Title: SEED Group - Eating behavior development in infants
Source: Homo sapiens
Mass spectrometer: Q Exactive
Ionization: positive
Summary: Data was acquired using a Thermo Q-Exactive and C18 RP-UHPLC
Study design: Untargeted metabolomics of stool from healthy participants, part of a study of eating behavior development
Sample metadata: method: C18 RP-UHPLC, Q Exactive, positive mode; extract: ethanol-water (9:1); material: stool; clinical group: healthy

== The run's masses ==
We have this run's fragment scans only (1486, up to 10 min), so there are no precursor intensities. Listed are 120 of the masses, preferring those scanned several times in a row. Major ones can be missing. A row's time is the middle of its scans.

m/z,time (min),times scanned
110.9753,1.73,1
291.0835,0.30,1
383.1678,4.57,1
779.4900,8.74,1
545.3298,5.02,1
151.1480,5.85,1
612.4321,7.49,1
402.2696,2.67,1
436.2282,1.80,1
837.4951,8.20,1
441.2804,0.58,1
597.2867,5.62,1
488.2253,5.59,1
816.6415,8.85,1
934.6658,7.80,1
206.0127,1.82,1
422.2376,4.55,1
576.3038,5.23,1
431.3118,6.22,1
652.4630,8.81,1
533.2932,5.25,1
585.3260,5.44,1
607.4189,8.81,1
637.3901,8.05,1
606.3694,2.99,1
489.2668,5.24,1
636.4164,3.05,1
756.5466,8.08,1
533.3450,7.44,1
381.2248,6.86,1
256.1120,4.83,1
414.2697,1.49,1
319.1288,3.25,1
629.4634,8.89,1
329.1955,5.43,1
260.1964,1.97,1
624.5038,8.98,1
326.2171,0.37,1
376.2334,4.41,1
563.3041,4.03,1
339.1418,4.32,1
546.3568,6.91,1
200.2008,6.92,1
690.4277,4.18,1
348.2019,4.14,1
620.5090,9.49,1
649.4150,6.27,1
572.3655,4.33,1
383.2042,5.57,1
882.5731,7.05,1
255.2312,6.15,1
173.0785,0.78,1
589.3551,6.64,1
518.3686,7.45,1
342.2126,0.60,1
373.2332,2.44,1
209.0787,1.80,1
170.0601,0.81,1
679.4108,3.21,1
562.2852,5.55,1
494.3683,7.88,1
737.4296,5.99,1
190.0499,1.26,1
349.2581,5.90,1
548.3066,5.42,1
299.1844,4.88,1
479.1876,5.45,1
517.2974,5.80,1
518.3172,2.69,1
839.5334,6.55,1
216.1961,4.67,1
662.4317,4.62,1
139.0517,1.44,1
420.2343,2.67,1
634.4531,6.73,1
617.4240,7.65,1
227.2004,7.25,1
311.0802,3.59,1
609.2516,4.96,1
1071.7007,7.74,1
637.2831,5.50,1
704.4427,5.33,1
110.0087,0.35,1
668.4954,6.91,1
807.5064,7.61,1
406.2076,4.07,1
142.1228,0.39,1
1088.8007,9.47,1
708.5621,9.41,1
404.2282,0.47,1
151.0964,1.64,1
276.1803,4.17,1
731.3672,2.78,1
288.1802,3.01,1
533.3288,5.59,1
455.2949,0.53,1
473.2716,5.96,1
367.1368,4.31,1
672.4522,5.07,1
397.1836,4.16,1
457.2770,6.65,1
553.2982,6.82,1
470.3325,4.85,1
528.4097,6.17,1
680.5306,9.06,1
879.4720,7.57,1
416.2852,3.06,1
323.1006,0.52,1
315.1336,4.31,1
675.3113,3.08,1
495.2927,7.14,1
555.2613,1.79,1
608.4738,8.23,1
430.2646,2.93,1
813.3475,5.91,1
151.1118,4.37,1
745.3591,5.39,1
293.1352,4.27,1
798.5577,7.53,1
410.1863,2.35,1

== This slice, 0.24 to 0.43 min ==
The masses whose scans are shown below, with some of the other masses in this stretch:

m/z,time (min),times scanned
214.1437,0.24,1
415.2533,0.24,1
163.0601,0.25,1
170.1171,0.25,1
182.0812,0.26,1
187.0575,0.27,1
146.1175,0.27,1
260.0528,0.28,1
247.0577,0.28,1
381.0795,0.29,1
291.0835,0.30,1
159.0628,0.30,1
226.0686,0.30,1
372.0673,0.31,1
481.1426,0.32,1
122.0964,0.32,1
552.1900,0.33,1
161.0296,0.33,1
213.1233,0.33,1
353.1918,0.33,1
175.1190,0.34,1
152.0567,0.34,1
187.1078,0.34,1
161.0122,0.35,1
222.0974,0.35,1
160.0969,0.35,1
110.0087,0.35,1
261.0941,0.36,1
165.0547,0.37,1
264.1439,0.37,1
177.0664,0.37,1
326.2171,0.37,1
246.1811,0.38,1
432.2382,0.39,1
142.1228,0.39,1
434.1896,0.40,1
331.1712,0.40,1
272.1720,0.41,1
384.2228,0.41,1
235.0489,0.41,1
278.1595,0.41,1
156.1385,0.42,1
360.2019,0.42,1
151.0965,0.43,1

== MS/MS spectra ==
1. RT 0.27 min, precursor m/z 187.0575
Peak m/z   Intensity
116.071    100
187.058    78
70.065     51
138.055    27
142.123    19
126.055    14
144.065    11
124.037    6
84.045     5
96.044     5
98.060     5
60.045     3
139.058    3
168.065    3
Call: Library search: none. Formula: undetermined. By mass alone: 84.045 C4H6NO+.

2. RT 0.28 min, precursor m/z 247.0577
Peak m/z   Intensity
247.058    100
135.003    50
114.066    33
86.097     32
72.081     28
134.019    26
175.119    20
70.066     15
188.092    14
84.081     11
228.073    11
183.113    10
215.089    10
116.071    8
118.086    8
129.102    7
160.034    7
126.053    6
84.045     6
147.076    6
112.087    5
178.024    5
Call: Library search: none. Formula: undetermined. By mass alone: 118.086 C5H12NO2+, 116.071 C5H10NO2+, 86.097 C5H12N+, 84.081 C5H10N+, 84.045 C4H6NO+, 72.081 C4H10N+, 70.066 C4H8N+. Possible markers: 86.097 (leucine or isoleucine immonium), 84.081 (lysine or pipecolate immonium), 70.066 (proline immonium).

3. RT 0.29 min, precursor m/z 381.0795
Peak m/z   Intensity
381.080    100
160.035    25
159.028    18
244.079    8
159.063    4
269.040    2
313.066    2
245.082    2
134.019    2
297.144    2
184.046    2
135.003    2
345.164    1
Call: Ion formula probably C15H18NaO10+. This ion alone may not settle the call. Estimated probability 0.52.
Annotated peaks:
159.063 C5H12NaO4+
381.080 precursor

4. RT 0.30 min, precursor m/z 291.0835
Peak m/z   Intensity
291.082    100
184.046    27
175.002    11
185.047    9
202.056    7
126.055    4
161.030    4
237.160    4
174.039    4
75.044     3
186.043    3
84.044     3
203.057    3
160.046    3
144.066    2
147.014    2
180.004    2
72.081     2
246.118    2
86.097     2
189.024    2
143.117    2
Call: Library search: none. Formula: undetermined. By mass alone: 144.066 C6H10NO3+, 86.097 C5H12N+, 84.044 C4H6NO+, 75.044 C3H7O2+, 72.081 C4H10N+.

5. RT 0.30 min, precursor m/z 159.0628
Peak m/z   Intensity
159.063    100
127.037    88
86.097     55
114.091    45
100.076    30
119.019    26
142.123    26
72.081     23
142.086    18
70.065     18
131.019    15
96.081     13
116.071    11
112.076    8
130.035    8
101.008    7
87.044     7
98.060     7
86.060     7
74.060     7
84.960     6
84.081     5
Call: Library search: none. Formula: undetermined. Mass differences fit CH4O to 127.037. By mass alone: 87.044 C4H7O2+, 86.060 C4H8NO+.

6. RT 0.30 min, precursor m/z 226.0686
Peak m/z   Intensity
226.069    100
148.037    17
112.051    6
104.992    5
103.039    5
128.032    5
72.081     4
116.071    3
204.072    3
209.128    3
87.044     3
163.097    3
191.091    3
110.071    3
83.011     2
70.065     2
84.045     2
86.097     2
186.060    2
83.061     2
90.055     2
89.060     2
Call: Ion formula probably C8H13NNaO5+. Estimated probability 0.65.
Annotated peaks:
70.065 C4H8N+ (loss of C4H5NaO5)
72.081 C4H10N+ (loss of C4H3NaO5)
83.011 C2H4NaO2+ (loss of C6H9NO3)
84.045 C4H6NO+ (loss of C4H7NaO4)
86.097 C5H12N+ (loss of C3HNaO5)
87.044 C4H7O2+ (loss of C4H6NNaO3)
89.060 C4H9O2+ (loss of C4H4NNaO3)
90.055 C3H8NO2+ (loss of C5H5NaO3)
103.039 C4H7O3+ (loss of C4H6NNaO2)
116.071 C5H10NO2+ (loss of C3H3NaO3)
128.032 C3H7NNaO3+ (loss of C5H6O2)
148.037 C6H7NNaO2+ (loss of C2H6O3)
226.069 precursor

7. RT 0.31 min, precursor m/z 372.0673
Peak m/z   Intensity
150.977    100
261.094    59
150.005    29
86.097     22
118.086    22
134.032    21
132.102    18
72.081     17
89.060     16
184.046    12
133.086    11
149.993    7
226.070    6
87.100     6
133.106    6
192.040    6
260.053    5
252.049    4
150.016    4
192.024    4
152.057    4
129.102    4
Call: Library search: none. Formula: undetermined. By mass alone: 118.086 C5H12NO2+, 89.060 C4H9O2+, 86.097 C5H12N+, 72.081 C4H10N+. Possible markers: 89.060 (polyethylene glycol unit), 86.097 (leucine or isoleucine immonium).

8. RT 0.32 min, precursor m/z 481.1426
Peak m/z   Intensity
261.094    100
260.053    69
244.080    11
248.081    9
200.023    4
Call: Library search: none. Ranked ion formulas (unconfirmed): C14H30N2O14P+, score 0.21; C25H25N2O6S+, score 0.09.

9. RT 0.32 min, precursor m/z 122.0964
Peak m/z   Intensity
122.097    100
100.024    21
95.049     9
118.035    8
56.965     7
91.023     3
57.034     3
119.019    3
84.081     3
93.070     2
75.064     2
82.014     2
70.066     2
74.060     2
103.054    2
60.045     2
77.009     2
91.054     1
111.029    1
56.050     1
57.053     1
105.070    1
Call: Likely formula C8H11N ([M+H]+, ion C8H12N+).

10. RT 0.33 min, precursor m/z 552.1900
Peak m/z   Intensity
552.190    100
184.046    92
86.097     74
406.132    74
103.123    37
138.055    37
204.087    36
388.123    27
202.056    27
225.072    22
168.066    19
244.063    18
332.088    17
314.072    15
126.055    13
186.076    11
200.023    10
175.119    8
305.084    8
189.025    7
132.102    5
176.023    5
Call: Likely formula C20H35NO15 ([M+Na]+, ion C20H35NNaO15+). Estimated probability 0.82.
Possible structures for C20H35NO15 [M+Na]+ (probability):
globo-H, CC(=O)NC1C(O)OC(CO)C(O)C1OC1OC(CO)C(O)C(O)C1OC1OC(C)C(O)C(O)C1O, p=10%
CC(=O)NC1C(O)OC(CO)C(O)C1OC1OC(CO)C(O)C(OC2OC(C)C(O)C(O)C2O)C1O, p=7%
Glycan Le-X Trisaccharide, CC(=O)NC1C(O)OC(CO)C(OC2OC(CO)C(O)C(O)C2O)C1OC1OC(C)C(O)C(O)C1O, p=7%
CC(=O)NC1C(O)OC(CO)C(OC2OC(CO)C(O)C(OC3OC(C)C(O)C(O)C3O)C2O)C1O, p=6%
CC(=O)NC1C(O)OC(CO)C(O)C1OC1OC(CO)C(OC2OC(C)C(O)C(O)C2O)C(O)C1O, p=4%
none of these, p=66%
Annotated peaks:
86.097 C5H12N+
126.055 C6H8NO2+
132.102 C6H14NO2+
138.055 C7H8NO2+
168.066 C8H10NO3+
184.046 C4H10NO7+
186.076 C8H12NO4+
202.056 C4H12NO8+
204.087 C8H14NO5+
225.072 C9H14NaO5+
305.084 C10H18NaO9+
314.072 C9H16NO11+
388.123 C14H23NNaO10+ (loss of C6H12O5)
406.132 C14H25NNaO11+ (loss of C6H10O4)
552.190 precursor

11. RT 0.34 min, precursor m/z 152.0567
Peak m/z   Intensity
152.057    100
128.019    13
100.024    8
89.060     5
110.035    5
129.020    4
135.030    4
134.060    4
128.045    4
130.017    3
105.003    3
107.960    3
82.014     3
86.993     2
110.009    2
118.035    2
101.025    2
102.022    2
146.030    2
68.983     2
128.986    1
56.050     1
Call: The ion is C5H6N5O+.

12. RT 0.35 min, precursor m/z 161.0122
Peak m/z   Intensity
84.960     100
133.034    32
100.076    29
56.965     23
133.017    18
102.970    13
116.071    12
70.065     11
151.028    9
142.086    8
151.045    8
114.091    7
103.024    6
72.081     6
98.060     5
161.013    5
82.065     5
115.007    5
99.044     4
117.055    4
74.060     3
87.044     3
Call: Likely metal adduct ion. Estimated probability 0.52.

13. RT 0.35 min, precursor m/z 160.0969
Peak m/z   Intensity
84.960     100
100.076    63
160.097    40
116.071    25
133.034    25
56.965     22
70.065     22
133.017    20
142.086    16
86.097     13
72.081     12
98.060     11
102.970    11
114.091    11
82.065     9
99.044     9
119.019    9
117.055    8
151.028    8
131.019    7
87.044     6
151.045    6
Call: The ion is C7H14NO3+.

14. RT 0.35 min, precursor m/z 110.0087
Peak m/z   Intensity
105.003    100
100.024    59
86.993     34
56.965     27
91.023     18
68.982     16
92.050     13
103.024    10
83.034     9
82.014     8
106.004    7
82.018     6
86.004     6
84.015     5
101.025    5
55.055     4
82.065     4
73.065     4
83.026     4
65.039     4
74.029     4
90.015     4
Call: Reads as magnesium adduct ion (MgC3H4NO2+). Estimated probability 0.82.

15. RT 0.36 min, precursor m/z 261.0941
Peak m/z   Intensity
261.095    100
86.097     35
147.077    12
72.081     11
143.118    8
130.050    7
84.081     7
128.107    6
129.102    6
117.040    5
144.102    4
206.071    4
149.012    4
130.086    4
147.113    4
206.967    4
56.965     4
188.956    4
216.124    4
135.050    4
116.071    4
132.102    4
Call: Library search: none. Formula: undetermined. By mass alone: 130.050 C5H8NO3+, 116.071 C5H10NO2+, 86.097 C5H12N+, 84.081 C5H10N+, 72.081 C4H10N+. Possible markers: 86.097 (leucine or isoleucine immonium), 84.081 (lysine or pipecolate immonium).

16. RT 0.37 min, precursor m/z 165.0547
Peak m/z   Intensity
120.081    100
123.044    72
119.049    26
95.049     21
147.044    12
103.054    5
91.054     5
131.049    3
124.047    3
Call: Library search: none. Formula: undetermined. Mass differences fit H2O to 147.044, C2H2O to 123.044, CH2O2 to 119.049. By mass alone: 103.054 C8H7+.

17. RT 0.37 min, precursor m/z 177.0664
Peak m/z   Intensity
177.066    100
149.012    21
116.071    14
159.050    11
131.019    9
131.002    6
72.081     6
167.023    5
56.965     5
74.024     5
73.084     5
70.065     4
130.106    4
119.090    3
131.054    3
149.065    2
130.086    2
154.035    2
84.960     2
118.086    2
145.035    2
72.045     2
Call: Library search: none. Formula: undetermined.

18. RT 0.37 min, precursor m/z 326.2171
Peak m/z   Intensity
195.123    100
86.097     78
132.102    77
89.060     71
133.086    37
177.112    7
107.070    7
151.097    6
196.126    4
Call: Ion formula probably C14H32NO7+. This ion alone may not settle the call. Estimated probability 0.77.
Annotated peaks:
86.097 C5H12N+
89.060 C4H9O2+
107.070 C4H11O3+
132.102 C6H14NO2+ (loss of C8H18O5)
151.097 C6H15O4+ (loss of C8H17NO3)
177.112 C8H17O4+ (loss of C6H15NO3)
195.123 C8H19O5+ (loss of C6H13NO2)

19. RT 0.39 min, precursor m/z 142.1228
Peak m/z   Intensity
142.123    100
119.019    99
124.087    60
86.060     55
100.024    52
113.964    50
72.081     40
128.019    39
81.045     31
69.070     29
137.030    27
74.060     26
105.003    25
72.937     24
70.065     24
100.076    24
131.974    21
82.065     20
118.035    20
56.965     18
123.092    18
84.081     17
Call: Likely formula C8H15NO ([M+H]+, ion C8H16NO+).

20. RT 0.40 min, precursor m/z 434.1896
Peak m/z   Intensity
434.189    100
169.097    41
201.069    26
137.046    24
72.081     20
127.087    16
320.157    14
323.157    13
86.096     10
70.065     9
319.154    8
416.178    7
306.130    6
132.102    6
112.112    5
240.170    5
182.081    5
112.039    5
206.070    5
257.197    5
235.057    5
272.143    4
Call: Likely formula C17H31N5O4S2 ([M+H]+, ion C17H32N5O4S2+). Estimated probability 0.83.
Annotated peaks:
70.065 C4H8N+
72.081 C4H10N+
86.096 C5H12N+
112.039 C5H6NO2+
112.112 C7H14N+
127.087 C6H11N2O+
132.102 C6H14NO2+
169.097 C8H13N2O2+
182.081 C9H12NO3+
240.170 C12H22N3O2+ (loss of C5H10N2O2S2)
257.197 C12H25N4O2+ (loss of C5H7NO2S2)
272.143 C12H22N3O2S+ (loss of C5H10N2O2S)
306.130 C12H24N3O2S2+ (loss of C5H8N2O2)
320.157 C12H26N5OS2+ (loss of C5H6O3)
323.157 C12H27N4O2S2+ (loss of C5H5NO2)
416.178 C17H30N5O3S2+ (loss of H2O)
434.189 precursor

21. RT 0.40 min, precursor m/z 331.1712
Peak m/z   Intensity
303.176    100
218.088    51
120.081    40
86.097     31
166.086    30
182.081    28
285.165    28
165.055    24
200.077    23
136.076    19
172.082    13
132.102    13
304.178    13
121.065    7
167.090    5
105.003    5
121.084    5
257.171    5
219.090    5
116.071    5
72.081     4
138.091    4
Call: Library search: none. Formula: undetermined. Mass differences fit CO to 303.176, CH2O2 to 285.165. By mass alone: 120.081 C8H10N+, 86.097 C5H12N+. Possible markers: 120.081 (phenylalanine immonium), 86.097 (leucine or isoleucine immonium).

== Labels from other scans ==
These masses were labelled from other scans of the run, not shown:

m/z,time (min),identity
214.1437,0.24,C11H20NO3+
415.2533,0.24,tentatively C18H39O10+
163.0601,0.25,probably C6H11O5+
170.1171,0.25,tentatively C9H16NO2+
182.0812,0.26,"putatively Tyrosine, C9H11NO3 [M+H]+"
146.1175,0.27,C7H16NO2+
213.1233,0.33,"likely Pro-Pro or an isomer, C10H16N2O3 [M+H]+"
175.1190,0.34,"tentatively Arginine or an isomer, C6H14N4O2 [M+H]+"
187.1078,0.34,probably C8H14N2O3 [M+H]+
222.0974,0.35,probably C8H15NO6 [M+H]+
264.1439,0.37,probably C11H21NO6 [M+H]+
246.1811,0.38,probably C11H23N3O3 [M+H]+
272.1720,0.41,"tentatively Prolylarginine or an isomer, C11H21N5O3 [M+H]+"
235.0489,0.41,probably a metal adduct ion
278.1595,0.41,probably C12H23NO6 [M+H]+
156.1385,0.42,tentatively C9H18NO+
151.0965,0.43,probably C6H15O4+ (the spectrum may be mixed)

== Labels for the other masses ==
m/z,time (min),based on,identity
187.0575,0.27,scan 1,unassigned
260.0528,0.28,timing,probably [M+K]+ of the molecule that gives 222.0974 (C8H15NO6)
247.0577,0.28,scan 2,unassigned
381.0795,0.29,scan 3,tentatively C15H18NaO10+
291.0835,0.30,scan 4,unassigned
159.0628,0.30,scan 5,unassigned
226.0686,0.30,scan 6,tentatively C8H13NNaO5+
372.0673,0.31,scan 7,unassigned
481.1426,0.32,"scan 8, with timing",probably [2M+K]+ of the molecule that gives 222.0974 (C8H15NO6)
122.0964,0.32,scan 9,probably C8H11N [M+H]+
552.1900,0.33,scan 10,probably C20H35NO15 [M+Na]+
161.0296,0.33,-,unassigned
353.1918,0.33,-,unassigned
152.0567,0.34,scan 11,probably C5H6N5O+
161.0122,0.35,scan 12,probably a metal adduct ion
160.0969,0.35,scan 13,probably C7H14NO3+
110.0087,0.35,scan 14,probably a magnesium adduct ion
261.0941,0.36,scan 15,unassigned
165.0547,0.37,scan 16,unassigned
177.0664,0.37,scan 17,unassigned
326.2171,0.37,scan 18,tentatively C14H32NO7+
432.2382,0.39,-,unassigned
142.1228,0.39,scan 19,probably C8H15NO [M+H]+
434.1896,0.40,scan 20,probably C17H31N5O4S2 [M+H]+
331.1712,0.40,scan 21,unassigned
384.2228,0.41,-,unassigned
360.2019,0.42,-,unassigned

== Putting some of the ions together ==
- At 0.35 min, 3 masses probably come from one molecule, C8H15NO6: 222.0974 [M+H]+, 260.0528 [M+K]+ and 481.1426 [2M+K]+.